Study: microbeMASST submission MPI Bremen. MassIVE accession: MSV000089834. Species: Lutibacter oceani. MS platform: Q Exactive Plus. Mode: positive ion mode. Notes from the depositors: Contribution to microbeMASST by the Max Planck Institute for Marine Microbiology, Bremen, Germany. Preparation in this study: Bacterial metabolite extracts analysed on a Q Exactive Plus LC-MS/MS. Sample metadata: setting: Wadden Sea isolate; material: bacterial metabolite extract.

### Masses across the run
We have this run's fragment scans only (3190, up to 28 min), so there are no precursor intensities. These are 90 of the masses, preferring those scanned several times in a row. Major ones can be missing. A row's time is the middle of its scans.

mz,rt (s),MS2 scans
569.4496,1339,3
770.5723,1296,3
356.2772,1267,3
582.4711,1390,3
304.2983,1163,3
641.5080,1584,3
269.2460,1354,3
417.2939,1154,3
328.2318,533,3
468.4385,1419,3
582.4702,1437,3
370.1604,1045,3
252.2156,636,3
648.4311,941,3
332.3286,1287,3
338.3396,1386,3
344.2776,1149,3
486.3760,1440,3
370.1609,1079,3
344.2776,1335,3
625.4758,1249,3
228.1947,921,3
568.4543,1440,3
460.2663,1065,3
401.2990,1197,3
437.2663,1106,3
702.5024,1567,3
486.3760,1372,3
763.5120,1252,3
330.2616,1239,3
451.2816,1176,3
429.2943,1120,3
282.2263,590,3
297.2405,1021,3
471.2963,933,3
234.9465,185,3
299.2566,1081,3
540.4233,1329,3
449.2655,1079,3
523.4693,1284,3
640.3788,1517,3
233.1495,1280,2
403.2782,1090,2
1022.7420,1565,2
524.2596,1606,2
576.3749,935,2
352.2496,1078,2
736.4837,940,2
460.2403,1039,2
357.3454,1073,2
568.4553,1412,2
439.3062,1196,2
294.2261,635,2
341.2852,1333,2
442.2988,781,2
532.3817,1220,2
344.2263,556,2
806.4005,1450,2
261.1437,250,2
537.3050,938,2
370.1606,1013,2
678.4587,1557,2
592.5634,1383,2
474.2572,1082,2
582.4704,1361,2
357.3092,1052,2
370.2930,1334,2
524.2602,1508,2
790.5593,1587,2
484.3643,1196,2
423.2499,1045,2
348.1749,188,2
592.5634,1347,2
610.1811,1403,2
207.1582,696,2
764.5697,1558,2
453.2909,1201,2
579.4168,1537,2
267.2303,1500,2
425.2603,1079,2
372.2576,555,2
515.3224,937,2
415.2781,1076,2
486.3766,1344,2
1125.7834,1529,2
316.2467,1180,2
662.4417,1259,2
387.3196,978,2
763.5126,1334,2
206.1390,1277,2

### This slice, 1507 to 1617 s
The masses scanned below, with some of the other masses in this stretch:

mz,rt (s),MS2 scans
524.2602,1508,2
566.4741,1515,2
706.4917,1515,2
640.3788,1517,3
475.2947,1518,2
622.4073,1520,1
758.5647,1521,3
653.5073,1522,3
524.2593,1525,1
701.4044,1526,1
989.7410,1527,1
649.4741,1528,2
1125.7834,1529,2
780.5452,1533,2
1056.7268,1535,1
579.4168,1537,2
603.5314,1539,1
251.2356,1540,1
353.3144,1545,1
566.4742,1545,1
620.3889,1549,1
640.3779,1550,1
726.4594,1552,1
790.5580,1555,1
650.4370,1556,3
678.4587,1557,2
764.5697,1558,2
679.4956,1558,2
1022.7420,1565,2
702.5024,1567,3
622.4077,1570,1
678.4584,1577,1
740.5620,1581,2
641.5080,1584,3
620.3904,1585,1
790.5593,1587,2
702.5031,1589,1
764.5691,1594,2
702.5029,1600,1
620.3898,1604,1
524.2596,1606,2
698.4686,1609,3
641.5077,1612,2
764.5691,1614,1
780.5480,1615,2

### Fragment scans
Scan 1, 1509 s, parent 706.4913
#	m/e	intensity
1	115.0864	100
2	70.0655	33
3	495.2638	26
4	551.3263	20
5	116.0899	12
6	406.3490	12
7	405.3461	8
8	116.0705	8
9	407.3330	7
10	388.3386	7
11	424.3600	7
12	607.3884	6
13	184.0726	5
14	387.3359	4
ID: Small ions: 116.0705 C5H10NO2+, 115.0864 C5H11N2O+, 70.0655 C4H8N+. No confident formula. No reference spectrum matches.

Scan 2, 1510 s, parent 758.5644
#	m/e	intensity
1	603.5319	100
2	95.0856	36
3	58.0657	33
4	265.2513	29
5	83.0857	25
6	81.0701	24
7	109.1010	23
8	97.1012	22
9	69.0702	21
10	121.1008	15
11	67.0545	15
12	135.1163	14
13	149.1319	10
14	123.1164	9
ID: Ion C42H81NO8P+, likely [M+H]+ of C42H80NO8P; structure open. Class: Glycerophospholipids.
Assigned peaks: 58.0657 C3H8N+; 67.0545 C5H7+; 69.0702 C5H9+; 81.0701 C6H9+; 83.0857 C6H11+; 95.0856 C7H11+; 97.1012 C7H13+; 109.1010 C8H13+; 121.1008 C9H13+; 123.1164 C9H15+; 135.1163 C10H15+; 149.1319 C11H17+; 265.2513 C18H33O+; 603.5319 C39H71O4+

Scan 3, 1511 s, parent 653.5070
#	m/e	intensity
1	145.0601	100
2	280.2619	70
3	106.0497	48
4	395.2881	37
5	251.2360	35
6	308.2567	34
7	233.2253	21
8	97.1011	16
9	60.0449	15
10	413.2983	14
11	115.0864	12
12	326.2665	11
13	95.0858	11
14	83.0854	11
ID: [M+H]+ of C37H68N2O7; a weak lead is CCCCCC=CCCCCCCCC(=O)OC(CCCCCCCC)CCCCCCCC(=O)NCC(=O)NC(CO)C(=O)O or something close to it. Class: Carboxylic acids and derivatives.
Assigned peaks: 60.0449 C2H6NO+; 83.0854 C6H11+; 95.0858 C7H11+; 97.1011 C7H13+; 106.0497 C3H8NO3+; 115.0864 C5H11N2O+; 145.0601 C5H9N2O3+; 233.2253 C17H29+; 251.2360 C17H31O+; 280.2619 C18H34NO+; 308.2567 C19H34NO2+; 395.2881 C22H39N2O4+

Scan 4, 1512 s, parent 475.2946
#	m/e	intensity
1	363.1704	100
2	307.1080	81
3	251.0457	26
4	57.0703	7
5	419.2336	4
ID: [M+H]+ of C28H43O4P; best candidate, uncertain: bis(2,4-ditert-butylphenyl) hydrogen phosphate, CC(C)(C)c1ccc(OP(=O)(O)Oc2ccc(C(C)(C)C)cc2C(C)(C)C)c(C(C)(C)C)c1.
Possible structures for C28H43O4P [M+H]+ (probability): bis(2,4-ditert-butylphenyl) hydrogen phosphate, CC(C)(C)c1ccc(OP(=O)(O)Oc2ccc(C(C)(C)C)cc2C(C)(C)C)c(C(C)(C)C)c1 59%; other 41%
Assigned peaks: 57.0703 C4H9+; 251.0457 C12H12O4P+; 307.1080 C16H20O4P+; 363.1704 C20H28O4P+

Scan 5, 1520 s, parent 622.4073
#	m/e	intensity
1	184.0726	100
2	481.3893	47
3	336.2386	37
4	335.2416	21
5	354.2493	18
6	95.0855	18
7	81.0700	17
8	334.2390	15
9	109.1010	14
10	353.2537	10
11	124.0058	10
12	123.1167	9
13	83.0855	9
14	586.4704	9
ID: Ion formula probably C31H61NO9P+. A better scan would help confirm this.
Assigned peaks: 81.0700 C6H9+; 83.0855 C6H11+; 95.0855 C7H11+; 109.1010 C8H13+; 123.1167 C9H15+; 184.0726 C5H15NO4P+; 335.2416 C17H35O6+; 336.2386 C16H34NO6+; 481.3893 C29H53O5+

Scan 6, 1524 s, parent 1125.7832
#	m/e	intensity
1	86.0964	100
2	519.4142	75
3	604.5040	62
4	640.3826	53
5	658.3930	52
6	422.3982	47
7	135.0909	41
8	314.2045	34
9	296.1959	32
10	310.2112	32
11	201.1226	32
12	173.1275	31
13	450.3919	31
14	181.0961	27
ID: Small ions: 135.0909 C8H11N2+, 86.0964 C5H12N+. No confident formula. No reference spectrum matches.

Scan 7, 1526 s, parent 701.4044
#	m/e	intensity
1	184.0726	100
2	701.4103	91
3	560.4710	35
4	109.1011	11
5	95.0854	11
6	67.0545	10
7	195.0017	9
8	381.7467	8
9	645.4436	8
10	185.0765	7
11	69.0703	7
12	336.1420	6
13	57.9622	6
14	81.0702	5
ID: Small ions: 109.1011 C8H13+, 95.0854 C7H11+, 81.0702 C6H9+, 69.0703 C5H9+, 67.0545 C5H7+. No confident formula. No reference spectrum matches.

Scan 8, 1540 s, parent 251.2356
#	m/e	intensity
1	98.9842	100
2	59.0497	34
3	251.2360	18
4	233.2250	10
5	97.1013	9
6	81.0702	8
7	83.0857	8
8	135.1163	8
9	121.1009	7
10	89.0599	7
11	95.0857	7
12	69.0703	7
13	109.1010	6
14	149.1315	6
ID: Composition C17H31O+; not identified further. May be an in-source fragment. Much of the strong signal is not assigned to this ion.

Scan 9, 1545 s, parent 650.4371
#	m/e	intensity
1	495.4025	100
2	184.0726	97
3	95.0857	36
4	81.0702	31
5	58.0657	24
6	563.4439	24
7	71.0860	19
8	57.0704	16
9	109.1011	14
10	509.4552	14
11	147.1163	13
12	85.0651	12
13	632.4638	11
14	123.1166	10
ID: [M+H]+ of C33H64NO9P; a weak lead is CCCCCCCCCCCCCCCC(=O)OC(COC(=O)CCCCC)COP(=O)(O)OCCNC(=O)CCCCC or something close to it. Class: Glycerophospholipids.
Assigned peaks: 57.0704 C4H9+; 58.0657 C3H8N+; 71.0860 C5H11+; 81.0702 C6H9+; 85.0651 C5H9O+; 95.0857 C7H11+; 109.1011 C8H13+; 123.1166 C9H15+; 147.1163 C11H15+; 184.0726 C5H15NO4P+; 495.4025 C30H55O5+; 509.4552 C32H61O4+; 563.4439 C31H64O6P+ loss of C2HNO3

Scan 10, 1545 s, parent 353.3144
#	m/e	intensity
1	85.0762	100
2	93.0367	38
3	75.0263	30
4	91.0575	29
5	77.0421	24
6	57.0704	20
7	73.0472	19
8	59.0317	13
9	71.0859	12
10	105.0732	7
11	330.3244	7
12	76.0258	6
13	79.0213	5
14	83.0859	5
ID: Ion formula probably C21H41N2O2+. Much of the strong signal is not assigned to this ion.

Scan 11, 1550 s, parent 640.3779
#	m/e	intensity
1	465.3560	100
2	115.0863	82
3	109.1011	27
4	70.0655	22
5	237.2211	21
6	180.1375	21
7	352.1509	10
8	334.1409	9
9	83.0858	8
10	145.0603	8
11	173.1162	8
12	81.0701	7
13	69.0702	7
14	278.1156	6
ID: Small ions: 145.0603 C5H9N2O3+, 115.0863 C5H11N2O+, 109.1011 C8H13+, 83.0858 C6H11+, 81.0701 C6H9+, 70.0655 C4H8N+, 69.0702 C5H9+. No confident formula. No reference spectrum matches.

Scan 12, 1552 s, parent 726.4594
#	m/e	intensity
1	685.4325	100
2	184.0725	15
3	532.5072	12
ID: Formula candidates: C39H70NO7P2+, score 0.20. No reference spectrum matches.

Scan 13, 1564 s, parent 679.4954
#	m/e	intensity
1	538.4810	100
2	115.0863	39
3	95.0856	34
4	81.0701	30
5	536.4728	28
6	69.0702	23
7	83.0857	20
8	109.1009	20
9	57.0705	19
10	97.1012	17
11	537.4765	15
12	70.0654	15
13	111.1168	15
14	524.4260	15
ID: Precursor loses C2H8NO4P to 538.4810. Small ions: 115.0863 C5H11N2O+, 111.1168 C8H15+, 109.1009 C8H13+, 97.1012 C7H13+, 95.0856 C7H11+, 83.0857 C6H11+, 81.0701 C6H9+, 70.0654 C4H8N+, 69.0702 C5H9+, 57.0705 C4H9+. No confident formula. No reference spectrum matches.

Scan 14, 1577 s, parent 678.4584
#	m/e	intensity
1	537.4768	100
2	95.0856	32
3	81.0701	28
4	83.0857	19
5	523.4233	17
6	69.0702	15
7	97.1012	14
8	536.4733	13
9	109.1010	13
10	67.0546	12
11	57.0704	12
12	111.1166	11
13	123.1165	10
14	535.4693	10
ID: Formula candidates: C35H70NO7P2+, score 0.59. The first would be C35H69NO7P2 as [M+H]+. Under C35H70NO7P2+: fragment formulas: 535.4693 C34H63O4+, 123.1165 C9H15+, 111.1166 C8H15+, 109.1010 C8H13+, 97.1012 C7H13+, 95.0856 C7H11+, 83.0857 C6H11+, 81.0701 C6H9+, 69.0702 C5H9+, 67.0546 C5H7+, 57.0704 C4H9+. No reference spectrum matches.

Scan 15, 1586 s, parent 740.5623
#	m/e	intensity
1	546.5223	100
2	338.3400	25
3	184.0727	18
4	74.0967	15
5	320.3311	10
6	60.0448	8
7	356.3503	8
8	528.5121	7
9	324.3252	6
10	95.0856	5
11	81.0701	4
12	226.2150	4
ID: Formula candidates: C42H78NO9+, score 0.83. The first would be C42H77NO9 as [M+H]+. Under C42H78NO9+: peaks explained: 546.5223 C36H68NO2+, 528.5121 C36H66NO+, 356.3503 C22H46NO2+, 338.3400 C22H44NO+, 324.3252 C21H42NO+, 320.3311 C22H42N+, 95.0856 C7H11+, 81.0701 C6H9+, 74.0967 C4H12N+, 60.0448 C2H6NO+. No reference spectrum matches.

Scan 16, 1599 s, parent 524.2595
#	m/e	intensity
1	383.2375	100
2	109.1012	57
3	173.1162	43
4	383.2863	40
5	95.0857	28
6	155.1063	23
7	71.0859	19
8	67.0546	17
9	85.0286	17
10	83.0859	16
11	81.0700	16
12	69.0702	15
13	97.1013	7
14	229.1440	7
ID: Small ions: 155.1063 C9H15O2+, 109.1012 C8H13+, 97.1013 C7H13+, 95.0857 C7H11+, 85.0286 C4H5O2+, 83.0859 C6H11+, 81.0700 C6H9+, 71.0859 C5H11+, 69.0702 C5H9+, 67.0546 C5H7+. No confident formula. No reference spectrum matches.

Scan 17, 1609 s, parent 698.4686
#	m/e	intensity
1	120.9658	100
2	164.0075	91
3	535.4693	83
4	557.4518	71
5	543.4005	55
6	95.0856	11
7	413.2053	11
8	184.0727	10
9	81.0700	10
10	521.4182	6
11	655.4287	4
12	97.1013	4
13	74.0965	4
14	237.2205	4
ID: Composition C36H70NNaO8P+; not identified further. Class: Glycerophospholipids.
Assigned peaks: 81.0700 C6H9+; 95.0856 C7H11+; 97.1013 C7H13+; 164.0075 C2H8NNaO4P+; 413.2053 C19H35NaO6P+; 557.4518 C34H62NaO4+; 655.4287 C34H65NaO8P+ loss of C2H5N

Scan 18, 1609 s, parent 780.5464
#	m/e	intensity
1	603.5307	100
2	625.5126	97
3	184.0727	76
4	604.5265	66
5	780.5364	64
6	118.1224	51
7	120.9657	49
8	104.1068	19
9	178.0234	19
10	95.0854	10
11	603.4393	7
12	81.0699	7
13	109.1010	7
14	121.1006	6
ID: Ion C42H80NNaO8P+, likely [M+Na]+ of C42H80NO8P; structure open. Class: Glycerophospholipids.
Possible structures for C42H80NO8P [M+Na]+ (probability): PE-NMe(18:1(11Z)/18:1(9Z)), CCCCCCC=CCCCCCCCCCC(=O)OCC(COP(=O)(O)OCCNC)OC(=O)CCCCCCCC=CCCCCCCCC 15%; PE-NMe(16:0/20:2(11Z,14Z)), CCCCCC=CCC=CCCCCCCCCCC(=O)OC(COC(=O)CCCCCCCCCCCCCCC)COP(=O)(O)OCCNC 4%; PE-NMe(20:2(11Z,14Z)/16:0), CCCCCC=CCC=CCCCCCCCCCC(=O)OCC(COP(=O)(O)OCCNC)OC(=O)CCCCCCCCCCCCCCC 4%; other 77%
Assigned peaks: 81.0699 C6H9+; 95.0854 C7H11+; 104.1068 C5H14NO+; 109.1010 C8H13+; 118.1224 C6H16NO+; 121.1006 C9H13+; 178.0234 C3H10NNaO4P+; 603.4393 C33H64O7P+; 603.5307 C37H72NaO4+

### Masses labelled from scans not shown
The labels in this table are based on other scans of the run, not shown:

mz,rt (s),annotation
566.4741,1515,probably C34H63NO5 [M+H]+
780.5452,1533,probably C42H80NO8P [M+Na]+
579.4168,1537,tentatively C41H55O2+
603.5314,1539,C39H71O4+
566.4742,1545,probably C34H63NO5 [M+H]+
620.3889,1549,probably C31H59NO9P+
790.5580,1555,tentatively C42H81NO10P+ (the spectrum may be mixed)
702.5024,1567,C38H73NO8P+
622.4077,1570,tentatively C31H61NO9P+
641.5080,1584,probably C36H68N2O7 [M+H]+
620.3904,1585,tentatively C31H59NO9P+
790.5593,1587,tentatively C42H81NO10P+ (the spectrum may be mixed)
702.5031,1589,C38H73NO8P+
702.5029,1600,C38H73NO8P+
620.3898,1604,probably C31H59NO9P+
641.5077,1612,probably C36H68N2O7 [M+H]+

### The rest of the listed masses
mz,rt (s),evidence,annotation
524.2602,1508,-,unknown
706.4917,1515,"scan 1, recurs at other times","unknown (perhaps background, or a peak's tail)"
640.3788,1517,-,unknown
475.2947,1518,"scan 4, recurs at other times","tentatively bis(2,4-ditert-butylphenyl) hydrogen phosphate, C28H43O4P [M+H]+, usually a lab contaminant (perhaps background, or a peak's tail)"
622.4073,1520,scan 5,tentatively C31H61NO9P+
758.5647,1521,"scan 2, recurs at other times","probably C42H80NO8P [M+H]+ (perhaps background, or a peak's tail)"
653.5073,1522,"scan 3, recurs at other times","tentatively CCCCCC=CCCCCCCCC(=O)OC(CCCCCCCC)CCCCCCCC(=O)NCC(=O)NC(CO)C(=O)O or an isomer, C37H68N2O7 [M+H]+ (perhaps background, or a peak's tail)"
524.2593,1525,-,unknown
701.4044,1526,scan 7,unknown
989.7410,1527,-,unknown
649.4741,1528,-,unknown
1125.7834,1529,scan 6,unknown
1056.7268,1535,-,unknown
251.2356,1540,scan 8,probably C17H31O+ (the spectrum may be mixed)
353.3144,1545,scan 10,tentatively C21H41N2O2+ (the spectrum may be mixed)
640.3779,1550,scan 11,unknown
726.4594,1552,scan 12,unknown
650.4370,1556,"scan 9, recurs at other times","tentatively CCCCCCCCCCCCCCCC(=O)OC(COC(=O)CCCCC)COP(=O)(O)OCCNC(=O)CCCCC or an isomer, C33H64NO9P [M+H]+ (perhaps background, or a peak's tail)"
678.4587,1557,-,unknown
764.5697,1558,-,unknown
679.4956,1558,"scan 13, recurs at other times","unknown (perhaps background, or a peak's tail)"
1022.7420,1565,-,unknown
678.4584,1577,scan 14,unknown
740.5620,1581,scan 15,unknown
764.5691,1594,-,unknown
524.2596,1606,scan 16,unknown
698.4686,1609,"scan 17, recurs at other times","C36H70NNaO8P+ (perhaps background, or a peak's tail)"
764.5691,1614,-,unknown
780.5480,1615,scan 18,probably C42H80NO8P [M+Na]+